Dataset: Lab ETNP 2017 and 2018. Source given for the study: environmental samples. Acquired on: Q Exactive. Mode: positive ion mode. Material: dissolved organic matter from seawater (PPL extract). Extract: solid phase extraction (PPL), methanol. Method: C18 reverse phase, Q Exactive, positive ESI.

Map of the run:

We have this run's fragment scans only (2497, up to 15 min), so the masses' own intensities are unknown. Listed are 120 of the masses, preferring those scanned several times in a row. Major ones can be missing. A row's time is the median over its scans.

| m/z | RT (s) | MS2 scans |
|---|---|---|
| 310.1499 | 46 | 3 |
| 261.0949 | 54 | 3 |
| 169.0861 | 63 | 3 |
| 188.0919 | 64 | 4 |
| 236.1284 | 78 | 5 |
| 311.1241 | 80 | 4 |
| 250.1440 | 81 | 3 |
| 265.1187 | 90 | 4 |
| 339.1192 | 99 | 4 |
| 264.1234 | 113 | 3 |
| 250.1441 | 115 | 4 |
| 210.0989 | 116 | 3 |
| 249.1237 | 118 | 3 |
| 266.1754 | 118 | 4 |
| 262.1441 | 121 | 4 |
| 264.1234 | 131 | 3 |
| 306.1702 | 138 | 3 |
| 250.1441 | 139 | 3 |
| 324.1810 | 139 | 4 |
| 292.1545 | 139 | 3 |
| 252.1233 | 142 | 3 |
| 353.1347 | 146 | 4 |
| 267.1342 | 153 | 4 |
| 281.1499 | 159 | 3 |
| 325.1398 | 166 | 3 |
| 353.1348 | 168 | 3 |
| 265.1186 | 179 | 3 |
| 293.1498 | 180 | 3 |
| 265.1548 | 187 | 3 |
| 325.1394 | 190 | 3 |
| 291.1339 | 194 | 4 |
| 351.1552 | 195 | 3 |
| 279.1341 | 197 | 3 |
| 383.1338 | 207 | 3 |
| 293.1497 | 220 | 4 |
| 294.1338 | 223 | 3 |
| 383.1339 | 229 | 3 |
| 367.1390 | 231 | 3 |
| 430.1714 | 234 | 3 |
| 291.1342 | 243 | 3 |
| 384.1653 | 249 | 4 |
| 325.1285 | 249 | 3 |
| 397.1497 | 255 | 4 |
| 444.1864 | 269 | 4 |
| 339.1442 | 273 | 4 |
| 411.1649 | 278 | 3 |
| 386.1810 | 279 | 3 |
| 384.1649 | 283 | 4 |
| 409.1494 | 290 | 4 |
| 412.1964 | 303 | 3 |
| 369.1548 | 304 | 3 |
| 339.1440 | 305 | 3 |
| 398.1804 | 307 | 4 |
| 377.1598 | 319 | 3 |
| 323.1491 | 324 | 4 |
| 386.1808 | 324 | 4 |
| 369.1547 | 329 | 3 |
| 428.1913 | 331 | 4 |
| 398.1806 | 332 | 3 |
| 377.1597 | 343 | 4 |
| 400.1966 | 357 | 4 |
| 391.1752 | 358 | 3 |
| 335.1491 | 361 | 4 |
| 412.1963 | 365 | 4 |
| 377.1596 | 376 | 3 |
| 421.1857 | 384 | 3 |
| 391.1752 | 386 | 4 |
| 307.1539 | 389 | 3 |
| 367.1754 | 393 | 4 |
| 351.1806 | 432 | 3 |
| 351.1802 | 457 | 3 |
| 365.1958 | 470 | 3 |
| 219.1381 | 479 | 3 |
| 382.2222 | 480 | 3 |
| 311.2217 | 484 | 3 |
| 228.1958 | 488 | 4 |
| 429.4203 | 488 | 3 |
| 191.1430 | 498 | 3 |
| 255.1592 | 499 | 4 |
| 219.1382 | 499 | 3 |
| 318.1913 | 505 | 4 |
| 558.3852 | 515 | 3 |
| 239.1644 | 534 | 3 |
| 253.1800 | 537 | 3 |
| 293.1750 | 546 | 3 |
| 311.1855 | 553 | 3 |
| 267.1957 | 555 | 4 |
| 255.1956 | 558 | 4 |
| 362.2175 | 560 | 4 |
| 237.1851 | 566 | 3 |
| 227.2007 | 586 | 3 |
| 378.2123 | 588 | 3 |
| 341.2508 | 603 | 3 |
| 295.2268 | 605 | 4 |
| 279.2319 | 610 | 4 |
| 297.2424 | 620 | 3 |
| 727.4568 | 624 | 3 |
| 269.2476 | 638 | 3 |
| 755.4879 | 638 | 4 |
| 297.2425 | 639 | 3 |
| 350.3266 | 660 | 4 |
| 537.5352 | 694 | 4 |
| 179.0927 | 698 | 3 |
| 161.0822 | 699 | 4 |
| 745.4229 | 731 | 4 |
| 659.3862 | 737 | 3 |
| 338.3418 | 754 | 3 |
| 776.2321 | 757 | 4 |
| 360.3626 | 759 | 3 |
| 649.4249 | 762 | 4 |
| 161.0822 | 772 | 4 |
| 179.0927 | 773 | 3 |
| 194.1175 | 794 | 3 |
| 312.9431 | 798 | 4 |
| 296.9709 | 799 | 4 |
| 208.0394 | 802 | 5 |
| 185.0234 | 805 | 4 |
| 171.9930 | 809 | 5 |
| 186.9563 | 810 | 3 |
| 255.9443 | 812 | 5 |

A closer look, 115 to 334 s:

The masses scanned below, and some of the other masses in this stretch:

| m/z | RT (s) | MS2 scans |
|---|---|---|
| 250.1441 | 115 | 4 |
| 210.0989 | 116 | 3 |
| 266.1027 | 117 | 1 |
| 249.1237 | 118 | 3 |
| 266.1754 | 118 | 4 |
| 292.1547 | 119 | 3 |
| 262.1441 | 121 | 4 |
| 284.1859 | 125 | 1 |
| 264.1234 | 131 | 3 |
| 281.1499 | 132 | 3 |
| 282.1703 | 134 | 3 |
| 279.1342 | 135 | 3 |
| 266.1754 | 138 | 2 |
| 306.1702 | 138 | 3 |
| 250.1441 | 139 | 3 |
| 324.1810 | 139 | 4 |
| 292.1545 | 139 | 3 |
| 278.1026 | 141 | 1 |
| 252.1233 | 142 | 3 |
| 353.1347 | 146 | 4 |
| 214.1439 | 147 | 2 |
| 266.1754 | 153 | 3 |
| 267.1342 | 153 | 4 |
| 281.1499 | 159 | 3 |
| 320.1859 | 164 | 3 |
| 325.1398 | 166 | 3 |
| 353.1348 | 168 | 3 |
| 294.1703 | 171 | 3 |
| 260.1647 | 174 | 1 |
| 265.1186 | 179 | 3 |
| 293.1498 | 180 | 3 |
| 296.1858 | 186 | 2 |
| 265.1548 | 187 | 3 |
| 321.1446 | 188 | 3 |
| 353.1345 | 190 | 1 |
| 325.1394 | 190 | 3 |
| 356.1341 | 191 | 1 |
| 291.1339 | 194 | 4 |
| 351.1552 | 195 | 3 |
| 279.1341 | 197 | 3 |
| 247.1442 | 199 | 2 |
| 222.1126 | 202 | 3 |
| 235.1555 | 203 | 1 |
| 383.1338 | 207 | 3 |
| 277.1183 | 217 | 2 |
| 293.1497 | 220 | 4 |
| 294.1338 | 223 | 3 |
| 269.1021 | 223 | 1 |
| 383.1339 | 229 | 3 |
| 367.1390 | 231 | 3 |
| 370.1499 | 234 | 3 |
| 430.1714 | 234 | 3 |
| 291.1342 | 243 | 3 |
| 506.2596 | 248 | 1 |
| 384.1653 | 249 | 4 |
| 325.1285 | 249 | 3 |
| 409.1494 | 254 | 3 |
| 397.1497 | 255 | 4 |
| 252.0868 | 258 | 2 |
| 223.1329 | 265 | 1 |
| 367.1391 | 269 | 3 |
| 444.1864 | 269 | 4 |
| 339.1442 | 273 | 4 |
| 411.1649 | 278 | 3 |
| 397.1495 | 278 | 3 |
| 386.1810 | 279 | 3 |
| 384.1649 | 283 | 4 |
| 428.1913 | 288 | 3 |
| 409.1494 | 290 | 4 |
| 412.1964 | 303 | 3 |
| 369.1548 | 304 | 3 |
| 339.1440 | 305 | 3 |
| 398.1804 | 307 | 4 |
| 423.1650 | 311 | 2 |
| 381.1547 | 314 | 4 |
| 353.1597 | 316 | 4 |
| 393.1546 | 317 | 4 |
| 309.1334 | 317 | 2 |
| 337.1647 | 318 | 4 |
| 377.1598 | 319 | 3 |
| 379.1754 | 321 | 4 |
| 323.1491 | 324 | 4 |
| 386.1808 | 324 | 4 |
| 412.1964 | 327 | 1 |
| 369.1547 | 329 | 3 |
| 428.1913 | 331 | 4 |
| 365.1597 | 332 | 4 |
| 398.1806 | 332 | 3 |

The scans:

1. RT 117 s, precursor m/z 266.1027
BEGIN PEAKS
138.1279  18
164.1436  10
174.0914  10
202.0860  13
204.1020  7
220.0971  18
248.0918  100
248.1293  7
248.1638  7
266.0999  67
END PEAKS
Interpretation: Likely formula C13H15NO5 ([M+H]+, ion C13H16NO5+). Confidence 0.89.
Peak formulas, by exact mass: 266.0999 = C13H16NO5+ (precursor) | 248.0918 = C13H14NO4+ loss of H2O | 220.0971 = C12H14NO3+ loss of CH2O2 | 204.1020 = C12H14NO2+ loss of CH2O3 | 202.0860 = C12H12NO2+ loss of CH2O2 + H2O | 174.0914 = C11H12NO+ loss of C2H4O4

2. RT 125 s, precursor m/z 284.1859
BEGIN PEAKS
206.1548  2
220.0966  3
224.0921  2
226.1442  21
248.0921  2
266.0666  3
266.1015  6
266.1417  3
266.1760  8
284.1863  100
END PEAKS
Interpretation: Composition C15H26NO4+; not identified further. Confidence 0.91.
Peak formulas, by exact mass: 284.1863 = C15H26NO4+ (precursor) | 266.1760 = C15H24NO3+ loss of H2O | 226.1442 = C12H20NO3+ loss of C3H6O | 206.1548 = C13H20NO+ loss of C2H6O3

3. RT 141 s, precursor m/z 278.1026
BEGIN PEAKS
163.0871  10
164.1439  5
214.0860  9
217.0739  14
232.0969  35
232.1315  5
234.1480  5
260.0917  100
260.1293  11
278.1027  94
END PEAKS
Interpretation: Likely formula C14H15NO5 ([M+H]+, ion C14H16NO5+). Confidence 0.85.
Peak formulas, by exact mass: 278.1027 = C14H16NO5+ (precursor) | 260.0917 = C14H14NO4+ loss of H2O | 232.0969 = C13H14NO3+ loss of CH2O2 | 217.0739 = C12H11NO3+• | 214.0860 = C13H12NO2+ loss of CH2O2 + H2O

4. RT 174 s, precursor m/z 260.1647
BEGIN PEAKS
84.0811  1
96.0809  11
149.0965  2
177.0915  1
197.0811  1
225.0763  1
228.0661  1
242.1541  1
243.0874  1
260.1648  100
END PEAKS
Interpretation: Composition C16H22NO2+; not identified further. Confidence 0.99.
Peak formulas, by exact mass: 260.1648 = C16H22NO2+ (precursor) | 242.1541 = C16H20NO+ loss of H2O | 177.0915 = C11H13O2+ loss of C5H9N | 149.0965 = C10H13O+ | 96.0809 = C6H10N+ | 84.0811 = C5H10N+

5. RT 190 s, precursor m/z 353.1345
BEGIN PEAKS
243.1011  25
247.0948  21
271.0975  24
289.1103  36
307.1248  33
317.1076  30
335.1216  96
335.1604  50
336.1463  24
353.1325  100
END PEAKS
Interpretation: Tentative composition C16H21N2O7+.

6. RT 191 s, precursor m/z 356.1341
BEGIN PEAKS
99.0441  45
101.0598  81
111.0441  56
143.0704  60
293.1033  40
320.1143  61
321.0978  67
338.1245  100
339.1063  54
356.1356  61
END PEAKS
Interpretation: Likely formula C16H21NO8 ([M+H]+, ion C16H22NO8+). Confidence 0.71.
Peak formulas, by exact mass: 356.1356 = C16H22NO8+ (precursor) | 338.1245 = C16H20NO7+ loss of H2O | 321.0978 = C16H17O7+ loss of H2O + NH3 | 143.0704 = C7H11O3+ | 111.0441 = C6H7O2+ | 101.0598 = C5H9O2+ | 99.0441 = C5H7O2+

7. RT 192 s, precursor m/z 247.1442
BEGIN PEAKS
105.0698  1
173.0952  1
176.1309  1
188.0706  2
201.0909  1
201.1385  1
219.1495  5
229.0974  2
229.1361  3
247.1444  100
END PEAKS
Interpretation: Tentative composition C14H19N2O2+. Confidence 0.84.
Peak formulas, by exact mass: 247.1444 = C14H19N2O2+ (precursor) | 219.1495 = C13H19N2O+ loss of CO | 201.1385 = C13H17N2+ loss of CH2O2 | 201.0909 = C13H13O2+ loss of CH6N2 | 188.0706 = C11H10NO2+ loss of C3H9N | 176.1309 = C11H16N2+• | 173.0952 = C12H13O+ loss of C2H6N2O | 105.0698 = C8H9+

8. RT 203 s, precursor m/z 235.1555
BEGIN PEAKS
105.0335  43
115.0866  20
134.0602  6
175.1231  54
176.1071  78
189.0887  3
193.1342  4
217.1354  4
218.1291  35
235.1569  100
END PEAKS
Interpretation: Composition C12H19N4O+; not identified further. Confidence 1.00.
Peak formulas, by exact mass: 235.1569 = C12H19N4O+ (precursor) | 218.1291 = C12H16N3O+ loss of NH3 | 193.1342 = C11H17N2O+ loss of CH2N2 | 176.1071 = C11H14NO+ loss of CH5N3 | 175.1231 = C11H15N2+ loss of CH4N2O | 134.0602 = C8H8NO+ | 115.0866 = C5H11N2O+ | 105.0335 = C7H5O+

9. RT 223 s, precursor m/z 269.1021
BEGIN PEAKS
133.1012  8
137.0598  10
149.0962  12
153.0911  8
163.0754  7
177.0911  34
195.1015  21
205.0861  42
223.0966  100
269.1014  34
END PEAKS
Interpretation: Likely formula C13H16O6 ([M+H]+, ion C13H17O6+). Confidence 0.88.
Peak formulas, by exact mass: 269.1014 = C13H17O6+ (precursor) | 223.0966 = C12H15O4+ loss of CH2O2 | 205.0861 = C12H13O3+ loss of CH2O2 + H2O | 195.1015 = C11H15O3+ loss of C2H2O3 | 177.0911 = C11H13O2+ loss of C2H4O4 | 163.0754 = C10H11O2+ | 153.0911 = C9H13O2+ | 149.0962 = C10H13O+ | 137.0598 = C8H9O2+ | 133.1012 = C10H13+

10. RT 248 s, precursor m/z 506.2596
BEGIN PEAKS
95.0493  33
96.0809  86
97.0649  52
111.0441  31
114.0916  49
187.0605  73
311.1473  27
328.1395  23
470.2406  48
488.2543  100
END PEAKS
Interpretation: Likely formula C23H39NO11 ([M+H]+, ion C23H40NO11+). Confidence 0.96.
Peak formulas, by exact mass: 328.1395 = C15H22NO7+ | 187.0605 = C8H11O5+ | 114.0916 = C6H12NO+ | 111.0441 = C6H7O2+ | 97.0649 = C6H9O+ | 96.0809 = C6H10N+ | 95.0493 = C6H7O+

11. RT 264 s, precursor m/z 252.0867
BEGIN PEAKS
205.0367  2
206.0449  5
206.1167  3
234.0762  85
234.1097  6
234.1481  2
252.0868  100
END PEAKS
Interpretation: Composition C12H14NO5+; not identified further. Confidence 1.00.
Peak formulas, by exact mass: 252.0868 = C12H14NO5+ (precursor) | 234.0762 = C12H12NO4+ loss of H2O | 206.0449 = C10H8NO4+ loss of C2H6O

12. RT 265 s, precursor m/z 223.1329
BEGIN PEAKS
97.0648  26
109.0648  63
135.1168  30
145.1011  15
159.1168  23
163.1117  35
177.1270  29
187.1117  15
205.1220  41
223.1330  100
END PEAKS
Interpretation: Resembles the [M+H-H2O]+ spectrum of 2-(6-hydroxy-6-methyloctyl)-2H-furan-5-one (CCC(C)(O)CCCCCC1C=CC(=O)O1, m/z 209.1536); the precursor differs by +O -H2. That gives C13H19O3+. The formula is firmer than the structure.
Peak formulas, by exact mass: 223.1330 = C13H19O3+ (precursor) | 205.1220 = C13H17O2+ loss of H2O | 187.1117 = C13H15O+ loss of 2 H2O | 177.1270 = C12H17O+ loss of CH2O2 | 163.1117 = C11H15O+ loss of C2H4O2 | 145.1011 = C11H13+ loss of C2H6O3 | 135.1168 = C10H15+ loss of C3H4O3 | 109.0648 = C7H9O+ | 97.0648 = C6H9O+

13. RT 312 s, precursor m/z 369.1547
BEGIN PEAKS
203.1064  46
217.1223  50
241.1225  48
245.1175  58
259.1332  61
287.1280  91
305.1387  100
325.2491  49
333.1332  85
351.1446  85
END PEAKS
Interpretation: Composition C18H25O8+; not identified further. Confidence 1.00.
Peak formulas, by exact mass: 351.1446 = C18H23O7+ loss of H2O | 333.1332 = C18H21O6+ loss of 2 H2O | 305.1387 = C17H21O5+ loss of CH2O2 + H2O | 287.1280 = C17H19O4+ | 259.1332 = C16H19O3+ | 245.1175 = C15H17O3+ | 241.1225 = C16H17O2+ | 217.1223 = C14H17O2+ | 203.1064 = C13H15O2+

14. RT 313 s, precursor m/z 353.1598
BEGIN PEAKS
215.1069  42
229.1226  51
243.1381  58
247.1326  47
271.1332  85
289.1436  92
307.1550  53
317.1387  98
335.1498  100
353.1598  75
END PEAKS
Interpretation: Likely formula C18H24O7 ([M+H]+, ion C18H25O7+). Confidence 0.92.
Peak formulas, by exact mass: 353.1598 = C18H25O7+ (precursor) | 335.1498 = C18H23O6+ loss of H2O | 317.1387 = C18H21O5+ loss of 2 H2O | 307.1550 = C17H23O5+ loss of CH2O2 | 289.1436 = C17H21O4+ loss of CH2O2 + H2O | 271.1332 = C17H19O3+ | 247.1326 = C15H19O3+ | 243.1381 = C16H19O2+ | 229.1226 = C15H17O2+ | 215.1069 = C14H15O2+

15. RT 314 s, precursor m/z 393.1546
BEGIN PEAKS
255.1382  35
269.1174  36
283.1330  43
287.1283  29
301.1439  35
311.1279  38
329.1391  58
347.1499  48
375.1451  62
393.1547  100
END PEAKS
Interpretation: Composition C20H25O8+; not identified further. Confidence 1.00.
Peak formulas, by exact mass: 393.1547 = C20H25O8+ (precursor) | 375.1451 = C20H23O7+ loss of H2O | 347.1499 = C19H23O6+ loss of CH2O2 | 329.1391 = C19H21O5+ loss of CH2O2 + H2O | 311.1279 = C19H19O4+ | 301.1439 = C18H21O4+ loss of C2H4O4 | 287.1283 = C17H19O4+ | 283.1330 = C18H19O3+ | 269.1174 = C17H17O3+ | 255.1382 = C17H19O2+

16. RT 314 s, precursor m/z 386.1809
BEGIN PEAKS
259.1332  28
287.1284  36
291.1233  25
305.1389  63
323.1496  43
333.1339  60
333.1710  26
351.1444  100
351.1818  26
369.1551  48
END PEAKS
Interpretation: Likely formula C18H24O8 ([M+NH4]+, ion C18H28NO8+). Confidence 0.99.
Peak formulas, by exact mass: 369.1551 = C18H25O8+ loss of NH3 | 351.1444 = C18H23O7+ loss of H2O + NH3 | 333.1339 = C18H21O6+ loss of 2 H2O + NH3 | 323.1496 = C17H23O6+ loss of CH5NO2 | 305.1389 = C17H21O5+ | 291.1233 = C16H19O5+ | 287.1284 = C17H19O4+ | 259.1332 = C16H19O3+

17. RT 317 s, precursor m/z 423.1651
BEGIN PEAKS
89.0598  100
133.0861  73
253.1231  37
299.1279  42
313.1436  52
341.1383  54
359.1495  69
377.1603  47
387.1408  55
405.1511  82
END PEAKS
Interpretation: Likely formula C21H26O9 ([M+H]+, ion C21H27O9+). Confidence 0.95.
Peak formulas, by exact mass: 377.1603 = C20H25O7+ loss of CH2O2 | 359.1495 = C20H23O6+ loss of CH2O2 + H2O | 341.1383 = C20H21O5+ | 313.1436 = C19H21O4+ | 299.1279 = C18H19O4+ | 253.1231 = C17H17O2+ | 133.0861 = C6H13O3+ | 89.0598 = C4H9O2+

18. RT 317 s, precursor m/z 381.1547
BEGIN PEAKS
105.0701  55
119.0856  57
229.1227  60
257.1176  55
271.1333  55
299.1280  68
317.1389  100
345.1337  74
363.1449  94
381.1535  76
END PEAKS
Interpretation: Composition C19H25O8+; not identified further. Confidence 1.00.
Peak formulas, by exact mass: 381.1535 = C19H25O8+ (precursor) | 363.1449 = C19H23O7+ loss of H2O | 345.1337 = C19H21O6+ loss of 2 H2O | 317.1389 = C18H21O5+ loss of CH2O2 + H2O | 299.1280 = C18H19O4+ | 271.1333 = C17H19O3+ | 257.1176 = C16H17O3+ | 229.1227 = C15H17O2+ | 119.0856 = C9H11+ | 105.0701 = C8H9+

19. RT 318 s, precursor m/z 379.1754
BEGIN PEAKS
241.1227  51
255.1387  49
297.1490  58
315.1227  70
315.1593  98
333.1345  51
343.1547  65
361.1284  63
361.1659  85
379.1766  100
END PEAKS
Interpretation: Likely formula C20H26O7 ([M+H]+, ion C20H27O7+). Confidence 0.93.
Peak formulas, by exact mass: 379.1766 = C20H27O7+ (precursor) | 343.1547 = C20H23O5+ loss of 2 H2O | 315.1593 = C19H23O4+ loss of CH2O2 + H2O | 315.1227 = C18H19O5+ | 297.1490 = C19H21O3+ | 255.1387 = C17H19O2+ | 241.1227 = C16H17O2+

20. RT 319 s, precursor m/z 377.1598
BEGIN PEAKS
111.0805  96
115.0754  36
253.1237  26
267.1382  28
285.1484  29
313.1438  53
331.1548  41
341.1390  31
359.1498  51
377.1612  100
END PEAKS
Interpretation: Composition C20H25O7+; not identified further. Confidence 1.00.
Peak formulas, by exact mass: 377.1612 = C20H25O7+ (precursor) | 359.1498 = C20H23O6+ loss of H2O | 341.1390 = C20H21O5+ loss of 2 H2O | 331.1548 = C19H23O5+ loss of CH2O2 | 313.1438 = C19H21O4+ loss of CH2O2 + H2O | 285.1484 = C18H21O3+ loss of C2H4O4 | 267.1382 = C18H19O2+ | 115.0754 = C6H11O2+ | 111.0805 = C7H11O+

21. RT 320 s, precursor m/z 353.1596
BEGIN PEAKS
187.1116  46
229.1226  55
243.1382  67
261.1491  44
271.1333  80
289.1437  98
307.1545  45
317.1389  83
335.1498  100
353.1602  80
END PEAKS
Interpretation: Likely formula C18H24O7 ([M+H]+, ion C18H25O7+). Confidence 0.92.
Peak formulas, by exact mass: 353.1602 = C18H25O7+ (precursor) | 335.1498 = C18H23O6+ loss of H2O | 317.1389 = C18H21O5+ loss of 2 H2O | 307.1545 = C17H23O5+ loss of CH2O2 | 289.1437 = C17H21O4+ loss of CH2O2 + H2O | 271.1333 = C17H19O3+ | 261.1491 = C16H21O3+ loss of C2H4O4 | 243.1382 = C16H19O2+ | 229.1226 = C15H17O2+ | 187.1116 = C13H15O+

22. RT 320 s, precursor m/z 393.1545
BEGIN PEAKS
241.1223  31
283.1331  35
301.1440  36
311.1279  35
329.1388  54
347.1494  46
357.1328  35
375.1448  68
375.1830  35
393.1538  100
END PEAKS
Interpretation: Composition C20H25O8+; not identified further. Confidence 1.00.
Peak formulas, by exact mass: 393.1538 = C20H25O8+ (precursor) | 375.1448 = C20H23O7+ loss of H2O | 357.1328 = C20H21O6+ loss of 2 H2O | 347.1494 = C19H23O6+ loss of CH2O2 | 329.1388 = C19H21O5+ loss of CH2O2 + H2O | 311.1279 = C19H19O4+ | 301.1440 = C18H21O4+ loss of C2H4O4 | 283.1331 = C18H19O3+ | 241.1223 = C16H17O2+

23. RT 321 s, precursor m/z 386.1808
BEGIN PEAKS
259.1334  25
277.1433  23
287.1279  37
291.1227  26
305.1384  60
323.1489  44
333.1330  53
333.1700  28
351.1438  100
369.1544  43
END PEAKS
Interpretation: Likely formula C18H24O8 ([M+NH4]+, ion C18H28NO8+). Confidence 0.99.
Peak formulas, by exact mass: 369.1544 = C18H25O8+ loss of NH3 | 351.1438 = C18H23O7+ loss of H2O + NH3 | 333.1330 = C18H21O6+ loss of 2 H2O + NH3 | 323.1489 = C17H23O6+ loss of CH5NO2 | 305.1384 = C17H21O5+ | 291.1227 = C16H19O5+ | 287.1279 = C17H19O4+ | 277.1433 = C16H21O4+ | 259.1334 = C16H19O3+

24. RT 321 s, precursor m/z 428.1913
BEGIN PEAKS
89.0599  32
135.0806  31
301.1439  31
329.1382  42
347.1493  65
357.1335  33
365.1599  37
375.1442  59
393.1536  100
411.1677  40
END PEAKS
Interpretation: Likely formula C20H26O9 ([M+NH4]+, ion C20H30NO9+). Confidence 0.95.
Peak formulas, by exact mass: 393.1536 = C20H25O8+ loss of H2O + NH3 | 375.1442 = C20H23O7+ loss of 2 H2O + NH3 | 365.1599 = C19H25O7+ loss of CH5NO2 | 357.1335 = C20H21O6+ | 347.1493 = C19H23O6+ | 329.1382 = C19H21O5+ | 301.1439 = C18H21O4+ | 135.0806 = C9H11O+ | 89.0599 = C4H9O2+

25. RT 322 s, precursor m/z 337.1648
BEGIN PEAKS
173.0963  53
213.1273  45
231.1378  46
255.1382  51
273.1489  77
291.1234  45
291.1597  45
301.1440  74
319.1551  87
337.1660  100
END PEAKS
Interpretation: Composition C18H25O6+; not identified further. Confidence 1.00.
Peak formulas, by exact mass: 337.1660 = C18H25O6+ (precursor) | 319.1551 = C18H23O5+ loss of H2O | 301.1440 = C18H21O4+ loss of 2 H2O | 291.1597 = C17H23O4+ loss of CH2O2 | 291.1234 = C16H19O5+ loss of C2H6O | 273.1489 = C17H21O3+ loss of CH2O2 + H2O | 255.1382 = C17H19O2+ | 231.1378 = C15H19O2+ | 213.1273 = C15H17O+ | 173.0963 = C12H13O+

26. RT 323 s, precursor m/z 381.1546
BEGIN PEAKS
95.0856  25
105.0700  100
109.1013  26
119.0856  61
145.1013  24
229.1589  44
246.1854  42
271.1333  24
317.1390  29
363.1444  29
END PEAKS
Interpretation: Composition C19H25O8+; not identified further. Confidence 0.99.
Peak formulas, by exact mass: 363.1444 = C19H23O7+ loss of H2O | 317.1390 = C18H21O5+ loss of CH2O2 + H2O | 271.1333 = C17H19O3+ | 229.1589 = C16H21O+ | 145.1013 = C11H13+ | 119.0856 = C9H11+ | 109.1013 = C8H13+ | 105.0700 = C8H9+ | 95.0856 = C7H11+

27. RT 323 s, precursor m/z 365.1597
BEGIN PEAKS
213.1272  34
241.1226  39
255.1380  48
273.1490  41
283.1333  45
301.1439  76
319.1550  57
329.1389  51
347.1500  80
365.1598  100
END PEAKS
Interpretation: Composition C19H25O7+; not identified further. Confidence 1.00.
Peak formulas, by exact mass: 365.1598 = C19H25O7+ (precursor) | 347.1500 = C19H23O6+ loss of H2O | 329.1389 = C19H21O5+ loss of 2 H2O | 319.1550 = C18H23O5+ loss of CH2O2 | 301.1439 = C18H21O4+ loss of CH2O2 + H2O | 283.1333 = C18H19O3+ | 273.1490 = C17H21O3+ loss of C2H4O4 | 255.1380 = C17H19O2+ | 241.1226 = C16H17O2+ | 213.1272 = C15H17O+

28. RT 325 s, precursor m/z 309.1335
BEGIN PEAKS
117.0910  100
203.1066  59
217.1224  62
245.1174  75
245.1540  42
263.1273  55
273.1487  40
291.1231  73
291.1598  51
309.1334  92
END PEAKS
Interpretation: Composition C16H21O6+; not identified further. Confidence 1.00.
Peak formulas, by exact mass: 309.1334 = C16H21O6+ (precursor) | 291.1231 = C16H19O5+ loss of H2O | 263.1273 = C15H19O4+ loss of CH2O2 | 245.1174 = C15H17O3+ loss of CH2O2 + H2O | 217.1224 = C14H17O2+ loss of C2H4O4 | 203.1066 = C13H15O2+ | 117.0910 = C6H13O2+

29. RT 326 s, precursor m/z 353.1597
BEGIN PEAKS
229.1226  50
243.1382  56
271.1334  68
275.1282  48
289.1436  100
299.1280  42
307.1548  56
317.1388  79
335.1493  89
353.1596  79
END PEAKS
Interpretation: Likely formula C18H24O7 ([M+H]+, ion C18H25O7+). Confidence 0.87.
Peak formulas, by exact mass: 353.1596 = C18H25O7+ (precursor) | 335.1493 = C18H23O6+ loss of H2O | 317.1388 = C18H21O5+ loss of 2 H2O | 307.1548 = C17H23O5+ loss of CH2O2 | 299.1280 = C18H19O4+ loss of 3 H2O | 289.1436 = C17H21O4+ loss of CH2O2 + H2O | 275.1282 = C16H19O4+ loss of C2H6O3 | 271.1334 = C17H19O3+ | 243.1382 = C16H19O2+ | 229.1226 = C15H17O2+

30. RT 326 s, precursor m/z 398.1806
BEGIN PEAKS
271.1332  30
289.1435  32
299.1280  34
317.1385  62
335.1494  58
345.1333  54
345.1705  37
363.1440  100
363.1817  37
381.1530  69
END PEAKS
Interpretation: Likely formula C19H24O8 ([M+NH4]+, ion C19H28NO8+). Confidence 0.98.
Peak formulas, by exact mass: 363.1440 = C19H23O7+ loss of H2O + NH3 | 345.1333 = C19H21O6+ loss of 2 H2O + NH3 | 335.1494 = C18H23O6+ loss of CH5NO2 | 317.1385 = C18H21O5+ | 299.1280 = C18H19O4+ | 289.1435 = C17H21O4+ | 271.1332 = C17H19O3+

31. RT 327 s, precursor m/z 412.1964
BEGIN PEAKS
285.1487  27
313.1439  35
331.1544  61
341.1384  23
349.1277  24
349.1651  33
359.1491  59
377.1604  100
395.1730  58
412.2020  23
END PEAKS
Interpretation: Likely formula C20H26O8 ([M+NH4]+, ion C20H30NO8+). Confidence 0.96.
Peak formulas, by exact mass: 377.1604 = C20H25O7+ loss of H2O + NH3 | 359.1491 = C20H23O6+ loss of 2 H2O + NH3 | 349.1651 = C19H25O6+ loss of CH5NO2 | 349.1277 = C18H21O7+ | 341.1384 = C20H21O5+ | 331.1544 = C19H23O5+ | 313.1439 = C19H21O4+ | 285.1487 = C18H21O3+

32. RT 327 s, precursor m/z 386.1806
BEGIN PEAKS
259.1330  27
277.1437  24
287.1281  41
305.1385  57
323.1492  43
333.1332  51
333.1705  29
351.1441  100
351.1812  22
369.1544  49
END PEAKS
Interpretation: Likely formula C18H24O8 ([M+NH4]+, ion C18H28NO8+). Confidence 0.97.
Peak formulas, by exact mass: 369.1544 = C18H25O8+ loss of NH3 | 351.1441 = C18H23O7+ loss of H2O + NH3 | 333.1332 = C18H21O6+ loss of 2 H2O + NH3 | 323.1492 = C17H23O6+ loss of CH5NO2 | 305.1385 = C17H21O5+ | 287.1281 = C17H19O4+ | 277.1437 = C16H21O4+ | 259.1330 = C16H19O3+

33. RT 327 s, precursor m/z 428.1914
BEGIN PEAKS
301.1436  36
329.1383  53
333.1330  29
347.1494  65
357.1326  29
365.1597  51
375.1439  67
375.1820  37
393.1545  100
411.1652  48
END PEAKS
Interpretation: Composition C20H30NO9+; not identified further. Confidence 1.00.
Peak formulas, by exact mass: 411.1652 = C20H27O9+ loss of NH3 | 393.1545 = C20H25O8+ loss of H2O + NH3 | 375.1439 = C20H23O7+ loss of 2 H2O + NH3 | 365.1597 = C19H25O7+ loss of CH5NO2 | 357.1326 = C20H21O6+ | 347.1494 = C19H23O6+ | 333.1330 = C18H21O6+ | 329.1383 = C19H21O5+ | 301.1436 = C18H21O4+

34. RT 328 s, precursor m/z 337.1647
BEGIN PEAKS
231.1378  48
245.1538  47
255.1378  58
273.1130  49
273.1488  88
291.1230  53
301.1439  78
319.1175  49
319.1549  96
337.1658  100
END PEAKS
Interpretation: Composition C18H25O6+; not identified further. Confidence 1.00.
Peak formulas, by exact mass: 337.1658 = C18H25O6+ (precursor) | 319.1549 = C18H23O5+ loss of H2O | 301.1439 = C18H21O4+ loss of 2 H2O | 291.1230 = C16H19O5+ loss of C2H6O | 273.1488 = C17H21O3+ loss of CH2O2 + H2O | 273.1130 = C16H17O4+ | 255.1378 = C17H19O2+ | 245.1538 = C16H21O2+ loss of C2H4O4 | 231.1378 = C15H19O2+

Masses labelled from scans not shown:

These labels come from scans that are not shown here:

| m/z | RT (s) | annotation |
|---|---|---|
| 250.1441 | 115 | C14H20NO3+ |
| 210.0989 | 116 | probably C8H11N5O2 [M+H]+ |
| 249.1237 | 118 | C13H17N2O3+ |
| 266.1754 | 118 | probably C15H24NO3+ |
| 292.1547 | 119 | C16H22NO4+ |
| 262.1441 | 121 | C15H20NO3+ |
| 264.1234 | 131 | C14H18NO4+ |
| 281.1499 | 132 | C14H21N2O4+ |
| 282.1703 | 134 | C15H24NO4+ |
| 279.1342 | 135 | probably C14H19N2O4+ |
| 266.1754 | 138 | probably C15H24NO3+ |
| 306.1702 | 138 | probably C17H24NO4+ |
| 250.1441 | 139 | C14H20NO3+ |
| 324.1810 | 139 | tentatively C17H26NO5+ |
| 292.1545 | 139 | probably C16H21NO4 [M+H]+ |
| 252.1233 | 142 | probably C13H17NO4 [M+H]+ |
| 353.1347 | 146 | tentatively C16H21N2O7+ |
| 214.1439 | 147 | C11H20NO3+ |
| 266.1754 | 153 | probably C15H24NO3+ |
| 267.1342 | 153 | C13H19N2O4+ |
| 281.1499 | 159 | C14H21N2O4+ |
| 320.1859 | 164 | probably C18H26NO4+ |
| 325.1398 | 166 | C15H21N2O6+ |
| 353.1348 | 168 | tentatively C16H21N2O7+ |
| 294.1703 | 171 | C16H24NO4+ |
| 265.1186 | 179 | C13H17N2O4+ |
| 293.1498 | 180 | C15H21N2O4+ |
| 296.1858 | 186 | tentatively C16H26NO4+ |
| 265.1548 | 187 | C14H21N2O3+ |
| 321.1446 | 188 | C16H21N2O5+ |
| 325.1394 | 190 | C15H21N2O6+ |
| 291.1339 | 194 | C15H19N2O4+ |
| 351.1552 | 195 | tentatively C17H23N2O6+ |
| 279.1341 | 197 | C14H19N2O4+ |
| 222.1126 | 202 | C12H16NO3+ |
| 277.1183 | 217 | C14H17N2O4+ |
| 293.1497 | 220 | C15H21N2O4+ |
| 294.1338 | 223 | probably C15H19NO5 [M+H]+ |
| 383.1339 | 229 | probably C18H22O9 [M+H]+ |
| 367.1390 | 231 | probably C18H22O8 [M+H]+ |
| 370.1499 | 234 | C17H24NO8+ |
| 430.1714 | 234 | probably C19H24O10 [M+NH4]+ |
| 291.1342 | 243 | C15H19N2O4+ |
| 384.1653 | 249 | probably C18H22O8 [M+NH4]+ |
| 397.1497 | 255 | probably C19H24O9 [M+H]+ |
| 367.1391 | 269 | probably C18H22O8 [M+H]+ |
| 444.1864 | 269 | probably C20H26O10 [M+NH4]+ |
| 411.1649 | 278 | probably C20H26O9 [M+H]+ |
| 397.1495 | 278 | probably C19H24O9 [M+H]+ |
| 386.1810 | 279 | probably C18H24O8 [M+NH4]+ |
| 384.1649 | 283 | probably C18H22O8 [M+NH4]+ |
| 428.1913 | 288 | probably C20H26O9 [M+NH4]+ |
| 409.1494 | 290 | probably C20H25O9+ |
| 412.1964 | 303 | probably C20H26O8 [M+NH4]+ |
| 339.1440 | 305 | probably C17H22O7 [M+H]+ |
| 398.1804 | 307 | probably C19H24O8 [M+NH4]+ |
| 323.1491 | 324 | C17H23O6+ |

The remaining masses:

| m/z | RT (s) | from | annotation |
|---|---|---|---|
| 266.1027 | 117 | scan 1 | probably C13H15NO5 [M+H]+ |
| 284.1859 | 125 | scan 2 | C15H26NO4+ |
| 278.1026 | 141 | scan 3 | probably C14H15NO5 [M+H]+ |
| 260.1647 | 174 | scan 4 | C16H22NO2+ |
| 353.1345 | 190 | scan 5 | tentatively C16H21N2O7+ |
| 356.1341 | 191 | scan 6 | probably C16H21NO8 [M+H]+ |
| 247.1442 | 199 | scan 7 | tentatively C14H19N2O2+ |
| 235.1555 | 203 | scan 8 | C12H19N4O+ |
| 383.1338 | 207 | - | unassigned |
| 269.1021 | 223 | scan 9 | probably C13H16O6 [M+H]+ |
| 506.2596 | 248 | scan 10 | probably C23H39NO11 [M+H]+ |
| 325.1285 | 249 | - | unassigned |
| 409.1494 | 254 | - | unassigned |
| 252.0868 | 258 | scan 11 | C12H14NO5+ |
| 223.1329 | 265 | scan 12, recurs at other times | C13H19O3+ (perhaps background, or a peak's tail) |
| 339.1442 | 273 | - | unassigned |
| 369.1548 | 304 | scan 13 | C18H25O8+ |
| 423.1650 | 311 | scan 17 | probably C21H26O9 [M+H]+ |
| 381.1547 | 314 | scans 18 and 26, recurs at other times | C19H25O8+ (perhaps background, or a peak's tail) |
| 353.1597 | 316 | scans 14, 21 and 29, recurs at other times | probably C18H24O7 [M+H]+ (perhaps background, or a peak's tail) |
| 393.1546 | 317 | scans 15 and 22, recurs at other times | C20H25O8+ (perhaps background, or a peak's tail) |
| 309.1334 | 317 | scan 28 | C16H21O6+ |
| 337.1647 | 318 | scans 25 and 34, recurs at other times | C18H25O6+ (perhaps background, or a peak's tail) |
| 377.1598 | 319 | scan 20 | C20H25O7+ |
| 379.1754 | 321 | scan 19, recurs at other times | probably C20H26O7 [M+H]+ (perhaps background, or a peak's tail) |
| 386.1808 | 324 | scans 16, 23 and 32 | probably C18H24O8 [M+NH4]+ |
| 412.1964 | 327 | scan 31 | probably C20H26O8 [M+NH4]+ |
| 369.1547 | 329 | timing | probably [M+H]+ of the molecule that gives 386.1808 (C18H24O8) |
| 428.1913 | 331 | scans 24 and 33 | probably C20H26O9 [M+NH4]+ |
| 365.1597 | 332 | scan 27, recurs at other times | C19H25O7+ (perhaps background, or a peak's tail) |
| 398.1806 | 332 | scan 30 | probably C19H24O8 [M+NH4]+ |

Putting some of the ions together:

- At 324 s, 2 masses probably come from one molecule, C18H24O8: 386.1808 [M+NH4]+ and 369.1547 [M+H]+.